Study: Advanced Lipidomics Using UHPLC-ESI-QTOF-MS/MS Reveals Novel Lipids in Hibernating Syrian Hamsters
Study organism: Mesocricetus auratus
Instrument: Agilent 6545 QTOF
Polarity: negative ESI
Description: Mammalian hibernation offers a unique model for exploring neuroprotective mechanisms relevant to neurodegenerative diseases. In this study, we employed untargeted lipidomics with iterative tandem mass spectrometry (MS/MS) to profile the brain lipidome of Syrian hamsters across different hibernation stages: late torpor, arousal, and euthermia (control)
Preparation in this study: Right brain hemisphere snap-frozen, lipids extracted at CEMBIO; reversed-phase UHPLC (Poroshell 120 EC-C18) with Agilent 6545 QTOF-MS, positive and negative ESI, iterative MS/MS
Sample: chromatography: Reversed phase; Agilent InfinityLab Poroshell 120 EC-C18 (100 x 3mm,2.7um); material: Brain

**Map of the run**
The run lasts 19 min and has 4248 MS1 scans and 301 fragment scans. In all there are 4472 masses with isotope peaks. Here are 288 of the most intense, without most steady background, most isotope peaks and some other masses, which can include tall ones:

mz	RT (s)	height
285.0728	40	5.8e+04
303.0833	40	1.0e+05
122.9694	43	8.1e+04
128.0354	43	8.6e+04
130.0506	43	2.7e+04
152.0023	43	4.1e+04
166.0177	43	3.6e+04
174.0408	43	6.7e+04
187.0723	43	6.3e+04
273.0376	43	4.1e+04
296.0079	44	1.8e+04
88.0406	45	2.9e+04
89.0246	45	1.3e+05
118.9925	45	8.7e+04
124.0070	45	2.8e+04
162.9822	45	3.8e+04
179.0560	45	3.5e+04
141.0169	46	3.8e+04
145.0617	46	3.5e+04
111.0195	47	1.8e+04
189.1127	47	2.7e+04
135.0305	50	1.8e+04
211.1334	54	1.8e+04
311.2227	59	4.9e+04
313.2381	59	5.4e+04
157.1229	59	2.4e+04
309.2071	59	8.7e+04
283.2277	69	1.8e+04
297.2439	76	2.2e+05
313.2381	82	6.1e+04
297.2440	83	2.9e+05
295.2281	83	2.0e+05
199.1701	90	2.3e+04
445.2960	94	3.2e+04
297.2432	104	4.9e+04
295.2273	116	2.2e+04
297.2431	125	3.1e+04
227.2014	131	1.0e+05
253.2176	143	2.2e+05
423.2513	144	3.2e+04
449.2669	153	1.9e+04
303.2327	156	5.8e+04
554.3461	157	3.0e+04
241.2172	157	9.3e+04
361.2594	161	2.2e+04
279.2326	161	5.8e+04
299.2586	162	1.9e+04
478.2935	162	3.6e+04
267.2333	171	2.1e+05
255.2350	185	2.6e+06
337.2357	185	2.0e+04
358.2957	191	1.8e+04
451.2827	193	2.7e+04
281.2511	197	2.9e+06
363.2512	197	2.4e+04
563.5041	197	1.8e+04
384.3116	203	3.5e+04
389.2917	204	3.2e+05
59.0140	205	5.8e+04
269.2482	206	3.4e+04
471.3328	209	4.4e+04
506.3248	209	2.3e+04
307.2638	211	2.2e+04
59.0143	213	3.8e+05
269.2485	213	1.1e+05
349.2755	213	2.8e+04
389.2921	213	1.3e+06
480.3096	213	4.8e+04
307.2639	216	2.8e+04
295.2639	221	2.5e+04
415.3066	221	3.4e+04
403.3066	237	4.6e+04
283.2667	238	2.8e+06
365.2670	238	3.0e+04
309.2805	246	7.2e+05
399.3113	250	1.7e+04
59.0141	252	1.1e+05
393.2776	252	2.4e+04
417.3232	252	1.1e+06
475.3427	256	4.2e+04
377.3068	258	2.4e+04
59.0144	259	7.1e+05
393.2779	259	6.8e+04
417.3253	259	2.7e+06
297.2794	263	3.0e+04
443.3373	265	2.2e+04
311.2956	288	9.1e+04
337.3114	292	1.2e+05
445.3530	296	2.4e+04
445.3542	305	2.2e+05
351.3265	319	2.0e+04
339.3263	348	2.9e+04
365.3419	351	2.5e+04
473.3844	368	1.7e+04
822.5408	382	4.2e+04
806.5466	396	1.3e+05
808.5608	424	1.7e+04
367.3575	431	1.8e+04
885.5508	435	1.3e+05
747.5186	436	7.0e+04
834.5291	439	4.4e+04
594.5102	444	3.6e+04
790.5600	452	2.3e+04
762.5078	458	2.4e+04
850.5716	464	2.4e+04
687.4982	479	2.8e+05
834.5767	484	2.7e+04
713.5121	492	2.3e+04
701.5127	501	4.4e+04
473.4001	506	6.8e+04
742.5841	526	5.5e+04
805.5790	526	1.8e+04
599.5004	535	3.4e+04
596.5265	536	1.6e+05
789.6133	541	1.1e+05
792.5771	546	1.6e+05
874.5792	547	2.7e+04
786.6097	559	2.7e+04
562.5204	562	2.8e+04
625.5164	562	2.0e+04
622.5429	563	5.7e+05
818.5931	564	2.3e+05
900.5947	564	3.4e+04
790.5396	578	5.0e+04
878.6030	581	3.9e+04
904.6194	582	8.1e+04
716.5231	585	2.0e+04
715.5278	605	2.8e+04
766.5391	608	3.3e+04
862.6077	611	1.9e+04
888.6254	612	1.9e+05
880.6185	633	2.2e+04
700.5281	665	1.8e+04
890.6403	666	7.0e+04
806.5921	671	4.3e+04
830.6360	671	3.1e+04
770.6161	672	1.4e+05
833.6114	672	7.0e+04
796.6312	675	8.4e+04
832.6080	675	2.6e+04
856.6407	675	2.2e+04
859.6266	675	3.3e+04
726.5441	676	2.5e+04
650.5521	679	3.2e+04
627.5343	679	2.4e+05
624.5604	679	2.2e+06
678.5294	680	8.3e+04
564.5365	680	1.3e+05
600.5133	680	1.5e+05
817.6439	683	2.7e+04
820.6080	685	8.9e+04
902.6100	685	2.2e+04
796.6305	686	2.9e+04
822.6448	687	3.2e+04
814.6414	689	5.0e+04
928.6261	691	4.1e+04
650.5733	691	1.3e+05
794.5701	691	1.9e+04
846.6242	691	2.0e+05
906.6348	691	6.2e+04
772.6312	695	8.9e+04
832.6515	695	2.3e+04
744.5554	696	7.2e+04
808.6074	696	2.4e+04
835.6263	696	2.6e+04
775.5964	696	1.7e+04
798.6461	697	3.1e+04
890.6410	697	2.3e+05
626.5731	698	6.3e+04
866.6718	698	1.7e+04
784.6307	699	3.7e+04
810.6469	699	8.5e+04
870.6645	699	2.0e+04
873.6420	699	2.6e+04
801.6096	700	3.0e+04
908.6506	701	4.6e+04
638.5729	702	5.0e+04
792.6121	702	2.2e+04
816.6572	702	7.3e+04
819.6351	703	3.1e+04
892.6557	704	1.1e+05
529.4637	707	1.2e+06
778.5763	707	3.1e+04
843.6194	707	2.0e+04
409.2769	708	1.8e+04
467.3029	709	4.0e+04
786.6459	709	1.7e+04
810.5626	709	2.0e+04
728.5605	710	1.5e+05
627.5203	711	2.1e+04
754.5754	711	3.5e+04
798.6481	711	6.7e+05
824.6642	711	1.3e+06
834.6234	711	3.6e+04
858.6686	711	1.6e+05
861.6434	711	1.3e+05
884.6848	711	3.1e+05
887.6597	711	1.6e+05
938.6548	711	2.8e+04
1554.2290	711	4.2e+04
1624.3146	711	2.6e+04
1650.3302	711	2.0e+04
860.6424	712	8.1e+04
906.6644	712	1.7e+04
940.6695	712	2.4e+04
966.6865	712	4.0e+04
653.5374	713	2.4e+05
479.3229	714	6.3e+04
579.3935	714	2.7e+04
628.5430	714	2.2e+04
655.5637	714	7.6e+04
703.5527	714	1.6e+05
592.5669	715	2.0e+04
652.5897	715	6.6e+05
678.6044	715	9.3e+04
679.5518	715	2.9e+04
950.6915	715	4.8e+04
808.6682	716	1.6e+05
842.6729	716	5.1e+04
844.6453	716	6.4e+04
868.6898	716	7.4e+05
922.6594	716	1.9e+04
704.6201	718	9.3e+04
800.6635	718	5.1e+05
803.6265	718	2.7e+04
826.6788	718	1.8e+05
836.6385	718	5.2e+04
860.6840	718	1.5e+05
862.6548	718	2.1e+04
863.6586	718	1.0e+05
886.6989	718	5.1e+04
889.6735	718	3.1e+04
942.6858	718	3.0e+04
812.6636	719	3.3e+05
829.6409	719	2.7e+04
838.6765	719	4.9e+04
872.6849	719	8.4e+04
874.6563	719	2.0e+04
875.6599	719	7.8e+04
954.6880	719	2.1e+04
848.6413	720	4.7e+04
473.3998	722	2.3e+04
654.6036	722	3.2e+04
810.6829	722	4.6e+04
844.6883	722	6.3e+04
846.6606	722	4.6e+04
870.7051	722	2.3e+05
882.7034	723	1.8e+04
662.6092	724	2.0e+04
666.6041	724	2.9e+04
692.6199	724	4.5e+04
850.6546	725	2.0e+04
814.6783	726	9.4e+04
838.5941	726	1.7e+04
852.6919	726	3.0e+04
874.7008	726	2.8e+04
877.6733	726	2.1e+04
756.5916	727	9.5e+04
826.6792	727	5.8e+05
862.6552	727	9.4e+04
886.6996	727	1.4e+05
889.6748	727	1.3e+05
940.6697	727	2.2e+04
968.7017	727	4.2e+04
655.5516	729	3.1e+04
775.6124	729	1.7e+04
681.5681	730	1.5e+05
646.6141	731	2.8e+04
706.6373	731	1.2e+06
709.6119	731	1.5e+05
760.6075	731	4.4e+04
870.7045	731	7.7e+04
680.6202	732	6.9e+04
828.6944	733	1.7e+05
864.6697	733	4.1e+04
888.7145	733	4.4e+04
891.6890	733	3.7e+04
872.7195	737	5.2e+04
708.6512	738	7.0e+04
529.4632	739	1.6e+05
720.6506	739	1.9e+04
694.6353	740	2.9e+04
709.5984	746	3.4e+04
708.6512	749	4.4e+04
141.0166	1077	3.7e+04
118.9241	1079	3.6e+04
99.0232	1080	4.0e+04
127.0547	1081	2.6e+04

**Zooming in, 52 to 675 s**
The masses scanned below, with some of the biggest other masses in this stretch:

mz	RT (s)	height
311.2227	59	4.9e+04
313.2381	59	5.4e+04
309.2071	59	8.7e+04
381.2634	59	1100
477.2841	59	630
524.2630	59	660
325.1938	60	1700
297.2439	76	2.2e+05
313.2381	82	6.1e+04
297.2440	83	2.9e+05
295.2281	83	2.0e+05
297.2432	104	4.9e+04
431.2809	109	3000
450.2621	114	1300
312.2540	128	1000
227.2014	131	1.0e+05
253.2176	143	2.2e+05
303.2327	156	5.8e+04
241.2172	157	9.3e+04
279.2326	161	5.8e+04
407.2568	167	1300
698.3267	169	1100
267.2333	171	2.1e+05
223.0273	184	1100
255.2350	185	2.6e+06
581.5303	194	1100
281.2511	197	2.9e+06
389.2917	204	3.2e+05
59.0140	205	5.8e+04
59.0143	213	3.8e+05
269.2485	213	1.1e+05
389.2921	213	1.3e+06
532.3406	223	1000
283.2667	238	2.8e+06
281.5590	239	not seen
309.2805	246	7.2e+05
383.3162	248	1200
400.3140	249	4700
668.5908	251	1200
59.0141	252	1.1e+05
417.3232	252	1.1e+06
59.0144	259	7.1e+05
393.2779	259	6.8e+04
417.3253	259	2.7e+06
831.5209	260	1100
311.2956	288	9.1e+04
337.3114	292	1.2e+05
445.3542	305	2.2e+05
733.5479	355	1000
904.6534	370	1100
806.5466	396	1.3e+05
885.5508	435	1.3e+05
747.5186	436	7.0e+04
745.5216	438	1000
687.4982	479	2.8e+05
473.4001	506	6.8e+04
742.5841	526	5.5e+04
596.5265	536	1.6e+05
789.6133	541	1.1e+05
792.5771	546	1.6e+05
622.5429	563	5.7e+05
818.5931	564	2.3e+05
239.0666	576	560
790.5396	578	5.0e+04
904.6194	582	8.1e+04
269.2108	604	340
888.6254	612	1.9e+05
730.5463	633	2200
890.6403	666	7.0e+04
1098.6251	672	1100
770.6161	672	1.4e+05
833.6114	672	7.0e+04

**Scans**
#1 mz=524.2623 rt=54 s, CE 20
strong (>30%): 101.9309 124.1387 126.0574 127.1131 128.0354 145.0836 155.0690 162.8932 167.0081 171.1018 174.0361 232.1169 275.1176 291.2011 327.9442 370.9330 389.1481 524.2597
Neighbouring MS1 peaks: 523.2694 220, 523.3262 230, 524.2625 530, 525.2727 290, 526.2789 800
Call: Small ions: 126.0574 C6H8NO2-. No confident formula. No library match.

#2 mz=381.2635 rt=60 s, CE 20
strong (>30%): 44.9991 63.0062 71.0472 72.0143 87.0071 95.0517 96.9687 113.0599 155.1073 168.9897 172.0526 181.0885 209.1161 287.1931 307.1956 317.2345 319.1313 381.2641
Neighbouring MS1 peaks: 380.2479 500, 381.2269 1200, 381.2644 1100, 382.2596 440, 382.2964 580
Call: Tentative composition C22H37O5-. Some main peaks are unassigned, so the spectrum may be mixed. The spectrum may be mixed.

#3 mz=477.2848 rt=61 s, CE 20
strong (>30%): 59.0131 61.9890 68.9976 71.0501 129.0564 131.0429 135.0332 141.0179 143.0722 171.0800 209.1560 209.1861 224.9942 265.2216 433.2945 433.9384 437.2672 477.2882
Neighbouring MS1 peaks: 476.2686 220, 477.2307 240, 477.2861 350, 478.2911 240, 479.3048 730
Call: Mass differences fit CO2 to 433.2945. Small ions: 59.0131 C2H3O2-. No confident formula. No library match.

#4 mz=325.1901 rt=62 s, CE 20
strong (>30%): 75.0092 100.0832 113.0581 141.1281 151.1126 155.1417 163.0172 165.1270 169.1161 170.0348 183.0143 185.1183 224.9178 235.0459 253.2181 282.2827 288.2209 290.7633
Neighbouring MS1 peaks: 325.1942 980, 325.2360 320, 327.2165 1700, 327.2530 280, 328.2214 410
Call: Small ions: 75.0092 C2H3O3-. No confident formula. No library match.

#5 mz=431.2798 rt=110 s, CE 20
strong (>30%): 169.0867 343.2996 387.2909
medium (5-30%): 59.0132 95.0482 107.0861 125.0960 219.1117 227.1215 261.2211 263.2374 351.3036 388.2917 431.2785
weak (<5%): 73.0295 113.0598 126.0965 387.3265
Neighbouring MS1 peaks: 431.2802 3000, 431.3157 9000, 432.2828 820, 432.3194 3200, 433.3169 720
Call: Tentative composition C26H39O5-. (p = 0.60) The spectrum may be mixed.
Assigned peaks: 431.2785 C26H39O5- precursor; 387.2909 C25H39O3- (CO2 lost); 343.2996 C24H39O- (C2O4 lost); 263.2374 C18H31O-; 261.2211 C18H29O-; 169.0867 C9H13O3-; 125.0960 C8H13O-; 113.0598 C6H9O2-; 107.0861 C8H11-; 95.0482 C6H7O-; 73.0295 C3H5O2-; 59.0132 C2H3O2-

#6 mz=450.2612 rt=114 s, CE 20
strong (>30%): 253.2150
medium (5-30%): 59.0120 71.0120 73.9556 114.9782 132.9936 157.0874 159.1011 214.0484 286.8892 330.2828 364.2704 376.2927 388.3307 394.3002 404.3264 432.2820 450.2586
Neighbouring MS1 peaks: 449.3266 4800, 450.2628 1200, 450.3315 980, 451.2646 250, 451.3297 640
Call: LPE 16:1, C21H42NO7P, [M-H]-; lysophosphatidylethanolamine by its class-specific fragments. Double-bond position and branching are not determined.
Assigned peaks: 450.2586 C21H41NO7P- precursor; 253.2150 C16H29O2-; 159.1011 C8H15O3-; 157.0874 C8H13O3-; 71.0120 C3H3O2-; 59.0120 C2H3O2-

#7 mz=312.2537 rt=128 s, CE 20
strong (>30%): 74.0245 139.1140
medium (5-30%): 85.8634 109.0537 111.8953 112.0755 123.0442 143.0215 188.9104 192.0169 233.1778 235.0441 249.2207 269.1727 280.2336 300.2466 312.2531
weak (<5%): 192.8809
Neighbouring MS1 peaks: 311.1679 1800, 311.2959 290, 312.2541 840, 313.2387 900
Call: [M-H]- of C18H35NO3; a weak lead is N-palmitoylglycine, CCCCCCCCCCCCCCCC(=O)NCC(=O)O or something close to it. (p = 0.63).
Possible structures for C18H35NO3 [M-H]- (probability): N-palmitoylglycine, CCCCCCCCCCCCCCCC(=O)NCC(=O)O: 0.43; 10-(octylamino)-10-oxodecanoic acid, CCCCCCCCNC(=O)CCCCCCCCC(=O)O: 0.03; other: 0.54
Assigned peaks: 312.2531 C18H34NO3- precursor; 249.2207 C17H29O- (CH5NO2 lost); 139.1140 C9H15O-; 123.0442 C7H7O2-; 112.0755 C6H10NO-; 74.0245 C2H4NO2-

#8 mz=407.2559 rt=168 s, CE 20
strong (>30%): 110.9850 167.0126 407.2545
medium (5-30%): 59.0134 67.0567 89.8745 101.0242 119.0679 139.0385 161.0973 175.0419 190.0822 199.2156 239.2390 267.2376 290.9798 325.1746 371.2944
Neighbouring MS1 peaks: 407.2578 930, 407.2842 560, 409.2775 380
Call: Small ions: 67.0567 C5H7-, 59.0134 C2H3O2-. No confident formula. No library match.

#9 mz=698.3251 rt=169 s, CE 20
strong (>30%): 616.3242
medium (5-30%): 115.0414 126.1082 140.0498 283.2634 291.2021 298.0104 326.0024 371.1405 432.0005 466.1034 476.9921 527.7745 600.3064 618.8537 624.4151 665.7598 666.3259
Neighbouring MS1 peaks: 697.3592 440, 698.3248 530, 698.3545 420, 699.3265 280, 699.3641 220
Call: Candidate ion formulas, none certain: C30H52NO17-, score 0.46. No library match.

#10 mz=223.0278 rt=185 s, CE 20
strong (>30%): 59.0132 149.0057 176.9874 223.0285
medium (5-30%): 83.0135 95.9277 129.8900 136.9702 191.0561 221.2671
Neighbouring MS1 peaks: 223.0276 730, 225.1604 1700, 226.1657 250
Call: Mass differences fit C2H6O to 176.9874. Small ions: 59.0132 C2H3O2-. Candidate ion formulas, none certain: C8H7N4O2S-, score 0.12. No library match.

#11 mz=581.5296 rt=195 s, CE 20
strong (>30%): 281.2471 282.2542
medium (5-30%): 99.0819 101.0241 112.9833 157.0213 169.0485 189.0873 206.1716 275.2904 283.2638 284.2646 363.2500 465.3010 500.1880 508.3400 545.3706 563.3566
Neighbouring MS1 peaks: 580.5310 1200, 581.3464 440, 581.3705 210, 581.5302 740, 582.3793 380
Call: Tentative composition C36H70NO4-. What was isolated is the M+1 isotope of that ion. (p = 0.69)

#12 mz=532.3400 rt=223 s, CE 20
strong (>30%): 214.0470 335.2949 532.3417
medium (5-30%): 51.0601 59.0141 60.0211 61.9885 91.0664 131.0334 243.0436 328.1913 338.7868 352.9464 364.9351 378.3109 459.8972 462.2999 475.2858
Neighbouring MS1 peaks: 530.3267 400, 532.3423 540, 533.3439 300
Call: Fragments are those of a lysophosphatidylethanolamine. Mass fits LPE 22:2, C27H52NO7P, as [M-H]-.
Assigned peaks: 532.3417 C27H51NO7P- precursor; 475.2858 C24H44O7P- (C3H7N lost); 462.2999 C23H45NO6P- (C4H6O lost); 378.3109 C20H45NO3P-; 335.2949 C22H39O2-; 328.1913 C13H31NO6P-; 214.0470 C5H13NO6P-; 131.0334 C5H7O4-; 59.0141 C2H3O2-

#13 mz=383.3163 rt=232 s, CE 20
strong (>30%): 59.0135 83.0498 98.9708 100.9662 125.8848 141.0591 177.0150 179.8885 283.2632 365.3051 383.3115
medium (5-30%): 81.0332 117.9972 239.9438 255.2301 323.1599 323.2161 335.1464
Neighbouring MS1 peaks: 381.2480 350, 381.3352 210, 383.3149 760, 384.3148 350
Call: Tentative composition C23H43O4-. Some main peaks are unassigned, so the spectrum may be mixed.

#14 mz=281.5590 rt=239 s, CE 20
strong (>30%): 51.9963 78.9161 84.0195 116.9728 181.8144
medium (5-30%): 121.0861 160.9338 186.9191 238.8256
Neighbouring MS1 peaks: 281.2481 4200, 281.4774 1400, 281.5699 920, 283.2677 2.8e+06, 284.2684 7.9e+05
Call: Likely inorganic or metal-containing ion. (p = 0.65)

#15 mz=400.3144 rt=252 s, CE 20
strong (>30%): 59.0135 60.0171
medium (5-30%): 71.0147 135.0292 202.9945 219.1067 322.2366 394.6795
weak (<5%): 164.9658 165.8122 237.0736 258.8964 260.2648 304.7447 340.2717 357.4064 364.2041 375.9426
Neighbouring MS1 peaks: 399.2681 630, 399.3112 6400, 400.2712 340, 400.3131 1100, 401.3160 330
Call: Small ions: 71.0147 C3H3O2-, 59.0135 C2H3O2-. No confident formula. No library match.

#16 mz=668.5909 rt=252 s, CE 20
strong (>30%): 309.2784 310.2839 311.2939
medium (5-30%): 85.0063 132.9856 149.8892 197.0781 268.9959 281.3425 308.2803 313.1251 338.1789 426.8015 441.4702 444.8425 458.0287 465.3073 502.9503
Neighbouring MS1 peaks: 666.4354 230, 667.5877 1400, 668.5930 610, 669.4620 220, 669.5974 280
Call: Tentative composition C41H79O6-. What was isolated is the M+1 isotope of that ion. (p = 0.76)

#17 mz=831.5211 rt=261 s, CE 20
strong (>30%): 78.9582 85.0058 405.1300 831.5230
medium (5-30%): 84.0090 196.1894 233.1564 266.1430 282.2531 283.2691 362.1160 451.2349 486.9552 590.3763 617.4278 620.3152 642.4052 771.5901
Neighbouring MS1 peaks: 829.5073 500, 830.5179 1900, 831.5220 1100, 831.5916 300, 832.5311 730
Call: Small ions: 84.0090 C3H2NO2-. No confident formula. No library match.

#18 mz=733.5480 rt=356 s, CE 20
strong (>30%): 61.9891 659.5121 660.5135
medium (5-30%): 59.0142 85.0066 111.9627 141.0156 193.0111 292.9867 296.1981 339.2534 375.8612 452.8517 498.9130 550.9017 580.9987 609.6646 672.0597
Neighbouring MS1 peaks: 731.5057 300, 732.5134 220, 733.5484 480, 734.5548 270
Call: Small ions: 59.0142 C2H3O2-. Candidate ion formulas, none certain: C39H78N2O8P-, score 0.09. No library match.

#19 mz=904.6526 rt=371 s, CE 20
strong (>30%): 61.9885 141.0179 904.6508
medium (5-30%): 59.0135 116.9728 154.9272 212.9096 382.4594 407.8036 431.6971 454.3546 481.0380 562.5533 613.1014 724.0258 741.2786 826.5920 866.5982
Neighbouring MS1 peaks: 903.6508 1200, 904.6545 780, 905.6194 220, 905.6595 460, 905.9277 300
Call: Small ions: 59.0135 C2H3O2-. No confident formula. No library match.

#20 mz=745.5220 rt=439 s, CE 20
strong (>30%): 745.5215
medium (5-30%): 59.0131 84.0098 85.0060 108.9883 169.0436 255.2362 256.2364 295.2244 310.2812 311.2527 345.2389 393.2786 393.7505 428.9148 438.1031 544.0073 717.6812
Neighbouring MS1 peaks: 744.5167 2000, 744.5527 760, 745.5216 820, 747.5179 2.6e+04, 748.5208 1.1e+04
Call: Small ions: 84.0098 C3H2NO2-, 59.0131 C2H3O2-. No confident formula. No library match.

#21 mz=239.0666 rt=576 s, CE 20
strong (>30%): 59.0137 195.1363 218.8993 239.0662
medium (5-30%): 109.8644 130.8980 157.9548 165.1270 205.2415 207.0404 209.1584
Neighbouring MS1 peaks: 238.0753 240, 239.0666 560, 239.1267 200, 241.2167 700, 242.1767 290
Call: Mass differences fit CH4O to 207.0404. Small ions: 59.0137 C2H3O2-. No confident formula. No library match.

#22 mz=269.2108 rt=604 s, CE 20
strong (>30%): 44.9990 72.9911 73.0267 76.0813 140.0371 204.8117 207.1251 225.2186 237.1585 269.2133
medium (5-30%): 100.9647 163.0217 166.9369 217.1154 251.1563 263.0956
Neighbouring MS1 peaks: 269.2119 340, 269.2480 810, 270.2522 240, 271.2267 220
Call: Mass differences fit CO2 to 225.2186. Small ions: 72.9911 C2HO3-. No confident formula. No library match. The spectrum may be mixed.

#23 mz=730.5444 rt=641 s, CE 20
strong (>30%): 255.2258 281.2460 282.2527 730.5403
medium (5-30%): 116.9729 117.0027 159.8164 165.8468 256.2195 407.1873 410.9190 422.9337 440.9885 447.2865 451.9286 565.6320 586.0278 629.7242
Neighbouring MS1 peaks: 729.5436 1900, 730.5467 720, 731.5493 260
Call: Candidate ion formulas, none certain: C40H77NO8P-, score 0.40. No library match.

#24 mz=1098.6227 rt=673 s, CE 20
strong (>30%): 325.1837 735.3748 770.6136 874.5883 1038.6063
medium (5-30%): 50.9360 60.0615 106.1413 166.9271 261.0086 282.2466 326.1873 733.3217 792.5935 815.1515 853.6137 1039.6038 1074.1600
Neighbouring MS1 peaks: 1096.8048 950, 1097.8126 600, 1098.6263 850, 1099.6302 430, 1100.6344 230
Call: Mass differences fit C2H4O2 to 1038.6063. No confident formula. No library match.

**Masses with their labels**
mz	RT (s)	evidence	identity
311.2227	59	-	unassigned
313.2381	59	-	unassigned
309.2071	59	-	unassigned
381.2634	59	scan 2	tentatively C22H37O5- (the spectrum may be mixed)
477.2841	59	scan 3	unassigned
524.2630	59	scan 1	unassigned
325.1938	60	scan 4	unassigned
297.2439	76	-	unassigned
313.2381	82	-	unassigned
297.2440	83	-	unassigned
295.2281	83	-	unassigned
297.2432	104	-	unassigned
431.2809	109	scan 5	tentatively C26H39O5- (the spectrum may be mixed)
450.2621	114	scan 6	LPE 16:1, C21H42NO7P [M-H]-
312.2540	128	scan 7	tentatively N-palmitoylglycine or an isomer, C18H35NO3 [M-H]-
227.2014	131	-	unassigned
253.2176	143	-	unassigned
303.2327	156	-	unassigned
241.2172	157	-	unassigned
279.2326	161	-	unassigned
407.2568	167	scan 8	unassigned
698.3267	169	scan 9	unassigned
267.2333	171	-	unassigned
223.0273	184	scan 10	unassigned
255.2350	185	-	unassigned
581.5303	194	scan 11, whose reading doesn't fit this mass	unassigned
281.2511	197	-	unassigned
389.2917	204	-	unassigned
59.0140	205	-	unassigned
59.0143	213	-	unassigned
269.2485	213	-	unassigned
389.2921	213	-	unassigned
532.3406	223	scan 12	LPE 22:2, C27H52NO7P [M-H]-
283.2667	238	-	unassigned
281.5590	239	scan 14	probably an inorganic or metal-containing ion (not in the survey scan, so doubtful)
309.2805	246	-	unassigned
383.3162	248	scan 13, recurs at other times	tentatively C23H43O4- (the spectrum may be mixed) (perhaps background, or a peak's tail)
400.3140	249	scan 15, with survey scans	probably an isotope peak of 399.3113
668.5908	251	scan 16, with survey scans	probably an isotope peak of 667.5873
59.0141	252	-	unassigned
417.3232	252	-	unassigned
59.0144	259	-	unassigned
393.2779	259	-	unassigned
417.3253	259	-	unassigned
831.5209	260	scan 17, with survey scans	probably an isotope peak of 830.5184
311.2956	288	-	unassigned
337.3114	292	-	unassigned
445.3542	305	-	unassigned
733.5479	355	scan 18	unassigned
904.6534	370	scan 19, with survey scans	probably an isotope peak of 903.6511
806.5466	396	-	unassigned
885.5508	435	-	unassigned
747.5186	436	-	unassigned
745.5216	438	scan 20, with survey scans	probably an isotope peak of 744.5187
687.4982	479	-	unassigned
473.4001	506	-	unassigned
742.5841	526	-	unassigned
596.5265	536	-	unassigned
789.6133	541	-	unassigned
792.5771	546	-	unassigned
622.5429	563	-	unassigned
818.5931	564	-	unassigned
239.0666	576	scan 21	unassigned
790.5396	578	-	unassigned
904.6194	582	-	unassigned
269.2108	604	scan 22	unassigned
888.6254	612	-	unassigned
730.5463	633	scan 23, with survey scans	probably an isotope peak of 729.5435
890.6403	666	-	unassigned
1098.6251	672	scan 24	unassigned
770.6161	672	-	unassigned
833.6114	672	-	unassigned